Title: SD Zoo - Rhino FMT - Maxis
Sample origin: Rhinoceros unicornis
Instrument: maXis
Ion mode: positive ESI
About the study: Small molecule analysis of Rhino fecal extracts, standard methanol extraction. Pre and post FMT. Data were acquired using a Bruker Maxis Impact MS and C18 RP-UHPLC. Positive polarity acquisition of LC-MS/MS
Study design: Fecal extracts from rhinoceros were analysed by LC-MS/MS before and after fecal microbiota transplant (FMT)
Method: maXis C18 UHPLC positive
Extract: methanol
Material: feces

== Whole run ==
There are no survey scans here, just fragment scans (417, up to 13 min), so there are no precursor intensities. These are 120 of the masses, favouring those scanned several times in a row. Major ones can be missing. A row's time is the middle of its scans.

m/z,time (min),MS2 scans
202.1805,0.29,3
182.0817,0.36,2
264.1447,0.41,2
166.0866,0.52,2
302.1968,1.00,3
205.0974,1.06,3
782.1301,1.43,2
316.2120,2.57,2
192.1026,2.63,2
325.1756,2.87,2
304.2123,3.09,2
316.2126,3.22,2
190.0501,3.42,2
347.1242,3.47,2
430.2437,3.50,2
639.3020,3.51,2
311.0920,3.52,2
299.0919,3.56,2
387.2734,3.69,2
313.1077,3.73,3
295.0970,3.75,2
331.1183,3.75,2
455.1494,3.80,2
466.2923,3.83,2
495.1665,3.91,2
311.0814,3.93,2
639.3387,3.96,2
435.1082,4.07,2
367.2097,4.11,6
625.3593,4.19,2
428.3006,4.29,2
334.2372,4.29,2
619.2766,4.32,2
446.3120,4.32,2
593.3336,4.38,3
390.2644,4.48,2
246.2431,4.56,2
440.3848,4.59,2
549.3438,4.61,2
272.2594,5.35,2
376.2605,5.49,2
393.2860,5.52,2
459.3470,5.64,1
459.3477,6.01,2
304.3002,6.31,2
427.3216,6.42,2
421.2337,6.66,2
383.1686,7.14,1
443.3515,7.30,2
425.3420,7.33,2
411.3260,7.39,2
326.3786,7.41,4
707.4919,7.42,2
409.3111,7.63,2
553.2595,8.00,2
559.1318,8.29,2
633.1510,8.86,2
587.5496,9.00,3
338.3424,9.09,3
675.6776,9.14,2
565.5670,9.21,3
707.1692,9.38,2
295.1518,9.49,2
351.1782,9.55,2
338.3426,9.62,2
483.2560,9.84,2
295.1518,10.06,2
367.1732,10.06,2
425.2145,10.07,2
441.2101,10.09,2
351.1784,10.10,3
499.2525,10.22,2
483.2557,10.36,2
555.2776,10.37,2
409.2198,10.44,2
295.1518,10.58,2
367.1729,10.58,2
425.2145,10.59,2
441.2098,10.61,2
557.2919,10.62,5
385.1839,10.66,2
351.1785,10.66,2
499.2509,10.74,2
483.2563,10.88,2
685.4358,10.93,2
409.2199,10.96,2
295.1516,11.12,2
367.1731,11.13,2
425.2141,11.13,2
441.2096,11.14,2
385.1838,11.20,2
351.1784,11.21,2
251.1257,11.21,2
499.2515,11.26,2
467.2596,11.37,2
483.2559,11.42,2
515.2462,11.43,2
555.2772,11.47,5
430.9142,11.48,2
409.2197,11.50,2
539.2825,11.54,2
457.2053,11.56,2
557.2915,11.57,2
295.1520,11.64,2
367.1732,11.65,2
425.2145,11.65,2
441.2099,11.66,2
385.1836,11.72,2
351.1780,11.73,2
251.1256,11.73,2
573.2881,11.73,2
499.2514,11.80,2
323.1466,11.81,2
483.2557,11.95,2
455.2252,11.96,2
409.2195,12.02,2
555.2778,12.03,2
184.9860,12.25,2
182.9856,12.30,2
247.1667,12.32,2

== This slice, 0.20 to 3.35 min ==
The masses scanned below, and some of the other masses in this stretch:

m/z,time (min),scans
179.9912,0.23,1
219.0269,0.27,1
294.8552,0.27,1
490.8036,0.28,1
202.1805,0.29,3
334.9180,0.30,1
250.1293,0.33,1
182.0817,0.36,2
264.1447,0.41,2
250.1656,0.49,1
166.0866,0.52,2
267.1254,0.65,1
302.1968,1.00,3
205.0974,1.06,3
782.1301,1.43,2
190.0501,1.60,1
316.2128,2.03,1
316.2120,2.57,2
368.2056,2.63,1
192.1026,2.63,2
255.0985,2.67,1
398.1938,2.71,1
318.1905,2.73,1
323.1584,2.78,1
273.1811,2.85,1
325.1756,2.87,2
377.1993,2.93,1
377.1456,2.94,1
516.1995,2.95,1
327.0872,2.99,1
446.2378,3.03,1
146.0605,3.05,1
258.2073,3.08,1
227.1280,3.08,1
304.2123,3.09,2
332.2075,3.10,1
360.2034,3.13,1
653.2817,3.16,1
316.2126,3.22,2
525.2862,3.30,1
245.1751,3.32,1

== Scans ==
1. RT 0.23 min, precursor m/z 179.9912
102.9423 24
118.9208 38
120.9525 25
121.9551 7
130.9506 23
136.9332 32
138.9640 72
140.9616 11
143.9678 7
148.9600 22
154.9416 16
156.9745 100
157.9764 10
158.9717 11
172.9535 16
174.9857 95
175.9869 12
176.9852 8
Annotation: Likely inorganic or metal-containing ion.

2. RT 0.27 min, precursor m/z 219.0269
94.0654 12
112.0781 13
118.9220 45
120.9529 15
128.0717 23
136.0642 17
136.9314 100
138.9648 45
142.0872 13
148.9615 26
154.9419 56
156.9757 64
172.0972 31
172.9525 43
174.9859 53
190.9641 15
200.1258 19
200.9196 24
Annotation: Likely inorganic or metal-containing ion. A better scan would help confirm this.

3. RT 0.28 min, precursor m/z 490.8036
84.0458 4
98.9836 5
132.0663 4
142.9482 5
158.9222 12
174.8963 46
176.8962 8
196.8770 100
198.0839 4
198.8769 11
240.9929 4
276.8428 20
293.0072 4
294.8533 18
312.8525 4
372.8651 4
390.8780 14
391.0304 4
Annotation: Likely inorganic or metal-containing ion.

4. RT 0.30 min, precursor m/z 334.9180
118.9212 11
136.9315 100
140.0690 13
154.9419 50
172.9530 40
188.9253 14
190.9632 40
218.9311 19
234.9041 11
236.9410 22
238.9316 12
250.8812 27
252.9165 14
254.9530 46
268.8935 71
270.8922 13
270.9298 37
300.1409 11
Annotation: Likely inorganic or metal-containing ion.

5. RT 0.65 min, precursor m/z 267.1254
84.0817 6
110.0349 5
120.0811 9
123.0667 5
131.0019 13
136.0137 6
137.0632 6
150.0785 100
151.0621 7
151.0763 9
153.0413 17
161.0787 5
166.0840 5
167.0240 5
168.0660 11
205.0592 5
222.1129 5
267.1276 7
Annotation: Fragments with one fitting formula: 120.0811 C8H10N+, 110.0349 C4H4N3O+, 84.0817 C5H10N+.

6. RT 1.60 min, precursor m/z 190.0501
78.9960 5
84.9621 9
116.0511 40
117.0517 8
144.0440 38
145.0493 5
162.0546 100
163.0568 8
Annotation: Ion formula C10H8NO3+; adduct and structure open. A better scan would help confirm this.

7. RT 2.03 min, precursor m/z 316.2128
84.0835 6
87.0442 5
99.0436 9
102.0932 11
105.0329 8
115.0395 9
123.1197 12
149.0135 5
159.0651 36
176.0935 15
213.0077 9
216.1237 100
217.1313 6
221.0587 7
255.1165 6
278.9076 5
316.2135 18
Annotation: [M+H]+ of C16H29NO5; best candidate, uncertain: COC(=O)CCC(=O)OCCN1C(C)(C)CC(O)CC1(C)C.
Peaks:
m/z 87.0442 C4H7O2+
m/z 99.0436 C5H7O2+
m/z 115.0395 C5H7O3+
m/z 159.0651 C7H11O4+
m/z 176.0935 C7H14NO4+
m/z 216.1237 C10H18NO4+
m/z 316.2135 C16H30NO5+ (precursor)
Ranked candidates for C16H29NO5 [M+H]+:
COC(=O)CCC(=O)OCCN1C(C)(C)CC(O)CC1(C)C: 0.63
C=C(CC(=O)OC)OOCCN1C(C)(C)CC(O)CC1(C)C: 0.06
COC(=O)CCC(=O)OCCN1C(C)(C)CCC(O)C1(C)C: 0.03
not listed: 0.28

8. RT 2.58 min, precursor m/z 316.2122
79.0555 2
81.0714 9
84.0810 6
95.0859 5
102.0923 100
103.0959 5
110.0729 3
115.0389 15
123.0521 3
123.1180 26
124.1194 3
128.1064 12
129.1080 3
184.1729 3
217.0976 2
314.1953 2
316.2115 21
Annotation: Likely formula C16H29NO5 ([M+H]+, ion C16H30NO5+).
Peaks:
m/z 84.0810 C5H10N+
m/z 95.0859 C7H11+
m/z 102.0923 C5H12NO+
m/z 115.0389 C5H7O3+
m/z 123.1180 C9H15+
m/z 316.2115 C16H30NO5+ (precursor)
Ranked candidates for C16H29NO5 [M+H]+:
COC(=O)CCC(=O)OCCN1C(C)(C)CC(O)CC1(C)C: 0.11
CC1(C)CC(OC(=O)CCCC(=O)O)CC(C)(C)N1CCO (in silico): 0.03
COC(=O)CCC(=O)OC1CC(C)(C)N(CCO)C(C)(C)C1 (in silico): 0.03
not listed: 0.83

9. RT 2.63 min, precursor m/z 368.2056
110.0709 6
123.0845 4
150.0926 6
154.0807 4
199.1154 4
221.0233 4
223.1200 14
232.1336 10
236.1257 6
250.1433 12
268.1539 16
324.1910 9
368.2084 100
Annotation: Fragments with one fitting formula: 150.0926 C9H12NO+, 110.0709 C5H8N3+.

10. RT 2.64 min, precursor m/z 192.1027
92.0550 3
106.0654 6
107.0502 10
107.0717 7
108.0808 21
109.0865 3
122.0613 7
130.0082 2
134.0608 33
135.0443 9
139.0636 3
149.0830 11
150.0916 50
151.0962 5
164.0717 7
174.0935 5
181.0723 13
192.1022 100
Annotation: Ion formula C11H14NO2+; adduct and structure open. Class: Pyridines and derivatives.
Peaks:
m/z 106.0654 C7H8N+
m/z 107.0502 C7H7O+
m/z 108.0808 C7H10N+
m/z 122.0613 C7H8NO+
m/z 134.0608 C8H8NO+
m/z 135.0443 C8H7O2+
m/z 150.0916 C9H12NO+
m/z 164.0717 C9H10NO2+
m/z 192.1022 C11H14NO2+ (precursor)

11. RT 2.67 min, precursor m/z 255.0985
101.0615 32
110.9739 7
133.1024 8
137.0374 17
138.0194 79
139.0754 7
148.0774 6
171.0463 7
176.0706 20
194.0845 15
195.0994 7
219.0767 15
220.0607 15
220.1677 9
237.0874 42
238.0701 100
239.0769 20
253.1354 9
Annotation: Precursor loses H2O to 237.0874, H2O + NH3 to 220.0607, 2 H2O to 219.0767. Fragments with one fitting formula: 133.1024 C10H13+.

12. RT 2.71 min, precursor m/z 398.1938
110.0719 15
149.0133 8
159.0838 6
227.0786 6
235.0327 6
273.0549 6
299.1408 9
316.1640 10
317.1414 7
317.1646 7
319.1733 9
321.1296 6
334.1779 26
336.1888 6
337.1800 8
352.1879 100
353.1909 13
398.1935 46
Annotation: Ranked ion formulas (unconfirmed): C18H28N3O7+, score 0.26. Precursor loses CH2O2 to 352.1879, CH2O2 + H2O to 334.1779.

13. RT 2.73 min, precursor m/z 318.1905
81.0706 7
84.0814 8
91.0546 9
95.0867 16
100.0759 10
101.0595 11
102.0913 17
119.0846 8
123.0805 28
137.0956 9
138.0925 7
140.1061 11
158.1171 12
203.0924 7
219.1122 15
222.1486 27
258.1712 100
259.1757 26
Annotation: Best ion formula, uncertain: C15H28NO6+.
Peaks:
m/z 81.0706 C6H9+
m/z 84.0814 C5H10N+
m/z 91.0546 C7H7+
m/z 95.0867 C7H11+
m/z 100.0759 C5H10NO+
m/z 101.0595 C5H9O2+
m/z 102.0913 C5H12NO+
m/z 123.0805 C8H11O+
m/z 138.0925 C8H12NO+
m/z 203.0924 C9H15O5+
m/z 222.1486 C13H20NO2+
m/z 258.1712 C13H24NO4+

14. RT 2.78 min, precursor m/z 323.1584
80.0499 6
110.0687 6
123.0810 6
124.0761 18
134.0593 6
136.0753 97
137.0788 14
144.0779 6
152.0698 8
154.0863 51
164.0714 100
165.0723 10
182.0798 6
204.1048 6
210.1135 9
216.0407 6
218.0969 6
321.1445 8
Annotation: Fragments with one fitting formula: 80.0499 C5H6N+.

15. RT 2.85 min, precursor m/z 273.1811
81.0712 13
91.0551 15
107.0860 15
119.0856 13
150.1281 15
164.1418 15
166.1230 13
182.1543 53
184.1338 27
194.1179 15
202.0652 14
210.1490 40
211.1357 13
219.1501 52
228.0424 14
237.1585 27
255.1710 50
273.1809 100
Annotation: Best ion formula, uncertain: C13H25N2O4+.
Peaks:
m/z 81.0712 C6H9+
m/z 91.0551 C7H7+
m/z 107.0860 C8H11+
m/z 119.0856 C9H11+
m/z 150.1281 C10H16N+
m/z 166.1230 C10H16NO+
m/z 182.1543 C11H20NO+
m/z 184.1338 C10H18NO2+
m/z 194.1179 C11H16NO2+
m/z 210.1490 C12H20NO2+
m/z 219.1501 C13H19N2O+
m/z 255.1710 C13H23N2O3+
m/z 273.1809 C13H25N2O4+ (precursor)

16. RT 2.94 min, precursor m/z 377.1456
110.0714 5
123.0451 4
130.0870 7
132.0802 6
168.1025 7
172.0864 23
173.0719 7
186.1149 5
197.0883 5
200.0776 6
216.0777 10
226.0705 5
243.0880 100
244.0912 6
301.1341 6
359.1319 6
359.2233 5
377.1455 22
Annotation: [M+H]+ of C17H20N4O6; best candidate, uncertain: Riboflavin, Cc1cc2nc3c(=O)[nH]c(=O)nc-3n(CC(O)C(O)C(O)CO)c2cc1C.
Peaks:
m/z 110.0714 C5H8N3+
m/z 130.0870 C6H12NO2+
m/z 168.1025 C9H14NO2+
m/z 173.0719 C10H9N2O+
m/z 197.0883 C4H13N4O5+
m/z 216.0777 C11H10N3O2+
m/z 377.1455 C17H21N4O6+ (precursor)
Ranked candidates for C17H20N4O6 [M+H]+:
Riboflavin, Cc1cc2nc3c(=O)[nH]c(=O)nc-3n(CC(O)C(O)C(O)CO)c2cc1C: 0.56
Cc1ccc2c(nc3c(=O)[nH]c(=O)nc-3n2CC(O)C(O)C(O)CO)c1C: 0.06
not listed: 0.38

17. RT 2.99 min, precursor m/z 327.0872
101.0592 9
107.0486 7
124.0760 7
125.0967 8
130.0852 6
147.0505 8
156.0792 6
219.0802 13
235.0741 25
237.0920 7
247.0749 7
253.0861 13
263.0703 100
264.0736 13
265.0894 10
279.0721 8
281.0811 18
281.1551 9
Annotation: Ion formula C18H15O6+; adduct and structure open.
Peaks:
m/z 219.0802 C16H11O+
m/z 237.0920 C16H13O2+
m/z 253.0861 C16H13O3+
m/z 263.0703 C17H11O3+
m/z 281.0811 C17H13O4+

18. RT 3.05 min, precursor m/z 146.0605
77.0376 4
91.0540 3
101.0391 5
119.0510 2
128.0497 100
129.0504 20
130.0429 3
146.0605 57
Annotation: Ion formula C9H8NO+; adduct and structure open. Class: Isoquinolines and derivatives.
Peaks:
m/z 101.0391 C8H5+
m/z 128.0497 C9H6N+
m/z 146.0605 C9H8NO+ (precursor)

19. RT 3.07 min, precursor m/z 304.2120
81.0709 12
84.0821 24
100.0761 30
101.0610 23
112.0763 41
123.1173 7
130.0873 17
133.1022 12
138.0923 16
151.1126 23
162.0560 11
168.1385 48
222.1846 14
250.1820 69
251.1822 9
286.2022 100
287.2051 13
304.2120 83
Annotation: Likely formula C15H29NO5 ([M+H]+, ion C15H30NO5+).
Peaks:
m/z 81.0709 C6H9+
m/z 84.0821 C5H10N+
m/z 100.0761 C5H10NO+
m/z 101.0610 C5H9O2+
m/z 112.0763 C6H10NO+
m/z 123.1173 C9H15+
m/z 130.0873 C6H12NO2+
m/z 133.1022 C10H13+
m/z 138.0923 C8H12NO+
m/z 151.1126 C10H15O+
m/z 168.1385 C10H18NO+
m/z 250.1820 C15H24NO2+
m/z 286.2022 C15H28NO4+
m/z 304.2120 C15H30NO5+ (precursor)
Ranked candidates for C15H29NO5 [M+H]+:
O=C(O)CCCCCCCC(O)CNCCCCC(=O)O (in silico): 0.11
not listed: 0.89

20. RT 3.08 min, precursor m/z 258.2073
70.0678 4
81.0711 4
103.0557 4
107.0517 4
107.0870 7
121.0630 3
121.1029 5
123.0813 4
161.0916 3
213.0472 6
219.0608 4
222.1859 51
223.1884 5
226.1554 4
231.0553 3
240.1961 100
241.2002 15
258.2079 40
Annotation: Likely formula C14H27NO3 ([M+H]+, ion C14H28NO3+).
Peaks:
m/z 222.1859 C14H24NO+
m/z 240.1961 C14H26NO2+
m/z 258.2079 C14H28NO3+ (precursor)
Ranked candidates for C14H27NO3 [M+H]+:
CC1NC(CCCCCCCC(=O)O)CCC1O: 0.12
not listed: 0.88

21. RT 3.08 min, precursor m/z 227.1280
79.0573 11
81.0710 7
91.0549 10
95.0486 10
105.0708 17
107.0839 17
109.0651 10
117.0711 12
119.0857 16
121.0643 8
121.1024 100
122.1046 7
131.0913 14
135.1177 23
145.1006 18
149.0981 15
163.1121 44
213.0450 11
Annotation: Likely formula C12H18O4 ([M+H]+, ion C12H19O4+).
Peaks:
m/z 81.0710 C6H9+
m/z 91.0549 C7H7+
m/z 95.0486 C6H7O+
m/z 105.0708 C8H9+
m/z 109.0651 C7H9O+
m/z 117.0711 C9H9+
m/z 119.0857 C9H11+
m/z 121.1024 C9H13+
m/z 135.1177 C10H15+
m/z 163.1121 C11H15O+
Ranked candidates for C12H18O4 [M+H]+:
12-hydroxyjasmonic acid, O=C(O)CC1CCC(=O)C1CC=CCCO: 0.16
5-[4-(5-oxooxolan-2-yl)butyl]oxolan-2-one, O=C1CCC(CCCCC2CCC(=O)O2)O1: 0.10
3-(2-oxo-1-oxaspiro[4.5]decan-4-yl)propanoic acid, O=C(O)CCC1CC(=O)OC12CCCCC2: 0.03
not listed: 0.71

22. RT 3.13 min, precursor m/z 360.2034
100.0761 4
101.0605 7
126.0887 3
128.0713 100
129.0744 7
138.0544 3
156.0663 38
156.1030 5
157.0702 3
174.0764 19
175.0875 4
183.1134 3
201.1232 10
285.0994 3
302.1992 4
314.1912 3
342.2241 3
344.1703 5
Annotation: Likely formula C17H29NO7 ([M+H]+, ion C17H30NO7+). Class: Carboxylic acids and derivatives.
Peaks:
m/z 100.0761 C5H10NO+
m/z 101.0605 C5H9O2+
m/z 128.0713 C6H10NO2+
m/z 156.0663 C7H10NO3+
m/z 156.1030 C8H14NO2+
m/z 174.0764 C7H12NO4+
m/z 302.1992 C15H28NO5+
m/z 344.1703 C16H26NO7+

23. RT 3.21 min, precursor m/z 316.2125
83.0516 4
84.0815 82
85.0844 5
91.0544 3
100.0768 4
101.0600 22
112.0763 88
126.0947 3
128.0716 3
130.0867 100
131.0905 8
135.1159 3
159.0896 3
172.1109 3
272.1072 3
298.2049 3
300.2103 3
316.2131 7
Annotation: Likely formula C16H29NO5 ([M+H]+, ion C16H30NO5+).
Peaks:
m/z 84.0815 C5H10N+
m/z 100.0768 C5H10NO+
m/z 101.0600 C5H9O2+
m/z 112.0763 C6H10NO+
m/z 130.0867 C6H12NO2+
m/z 316.2131 C16H30NO5+ (precursor)

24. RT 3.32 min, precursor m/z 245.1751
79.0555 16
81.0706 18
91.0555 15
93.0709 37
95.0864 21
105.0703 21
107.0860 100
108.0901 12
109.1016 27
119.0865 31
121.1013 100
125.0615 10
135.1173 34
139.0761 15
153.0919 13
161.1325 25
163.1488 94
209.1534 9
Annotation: Likely formula C13H24O4 ([M+H]+, ion C13H25O4+). Class: Prenol lipids.
Peaks:
m/z 79.0555 C6H7+
m/z 81.0706 C6H9+
m/z 91.0555 C7H7+
m/z 93.0709 C7H9+
m/z 95.0864 C7H11+
m/z 105.0703 C8H9+
m/z 107.0860 C8H11+
m/z 109.1016 C8H13+
m/z 119.0865 C9H11+
m/z 121.1013 C9H13+
m/z 135.1173 C10H15+
m/z 161.1325 C12H17+
m/z 163.1488 C12H19+
m/z 209.1534 C13H21O2+

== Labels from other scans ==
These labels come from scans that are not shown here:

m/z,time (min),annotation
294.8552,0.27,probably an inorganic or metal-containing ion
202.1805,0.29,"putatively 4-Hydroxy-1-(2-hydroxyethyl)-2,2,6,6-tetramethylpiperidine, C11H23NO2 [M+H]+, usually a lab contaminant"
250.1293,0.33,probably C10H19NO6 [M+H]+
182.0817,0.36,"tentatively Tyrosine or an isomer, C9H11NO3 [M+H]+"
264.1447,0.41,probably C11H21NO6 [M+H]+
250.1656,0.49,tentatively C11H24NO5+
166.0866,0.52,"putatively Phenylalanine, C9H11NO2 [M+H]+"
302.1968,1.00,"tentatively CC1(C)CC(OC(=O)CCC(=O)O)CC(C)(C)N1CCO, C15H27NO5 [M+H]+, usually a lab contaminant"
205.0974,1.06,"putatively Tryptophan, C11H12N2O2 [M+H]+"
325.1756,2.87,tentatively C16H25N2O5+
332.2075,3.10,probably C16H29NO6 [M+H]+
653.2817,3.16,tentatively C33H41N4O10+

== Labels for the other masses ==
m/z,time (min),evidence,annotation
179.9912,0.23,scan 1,probably an inorganic or metal-containing ion
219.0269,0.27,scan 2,probably an inorganic or metal-containing ion
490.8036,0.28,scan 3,probably an inorganic or metal-containing ion
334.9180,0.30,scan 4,probably an inorganic or metal-containing ion
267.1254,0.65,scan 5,not assigned
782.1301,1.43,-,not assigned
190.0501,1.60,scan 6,probably C10H8NO3+
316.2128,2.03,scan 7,"tentatively COC(=O)CCC(=O)OCCN1C(C)(C)CC(O)CC1(C)C, C16H29NO5 [M+H]+, usually a lab contaminant"
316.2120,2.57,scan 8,probably C16H29NO5 [M+H]+
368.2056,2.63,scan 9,not assigned
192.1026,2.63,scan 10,C11H14NO2+
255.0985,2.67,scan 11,not assigned
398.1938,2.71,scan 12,not assigned
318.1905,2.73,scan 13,tentatively C15H28NO6+
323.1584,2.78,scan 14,not assigned
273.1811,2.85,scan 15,tentatively C13H25N2O4+
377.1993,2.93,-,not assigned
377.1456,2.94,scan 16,"tentatively Riboflavin, C17H20N4O6 [M+H]+"
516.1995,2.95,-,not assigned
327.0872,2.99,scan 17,C18H15O6+
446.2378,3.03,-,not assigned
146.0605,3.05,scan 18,C9H8NO+
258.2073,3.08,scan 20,probably C14H27NO3 [M+H]+
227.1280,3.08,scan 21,probably C12H18O4 [M+H]+
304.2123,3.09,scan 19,probably C15H29NO5 [M+H]+
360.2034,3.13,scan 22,probably C17H29NO7 [M+H]+
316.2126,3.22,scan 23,probably C16H29NO5 [M+H]+
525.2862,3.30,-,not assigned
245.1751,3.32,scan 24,probably C13H24O4 [M+H]+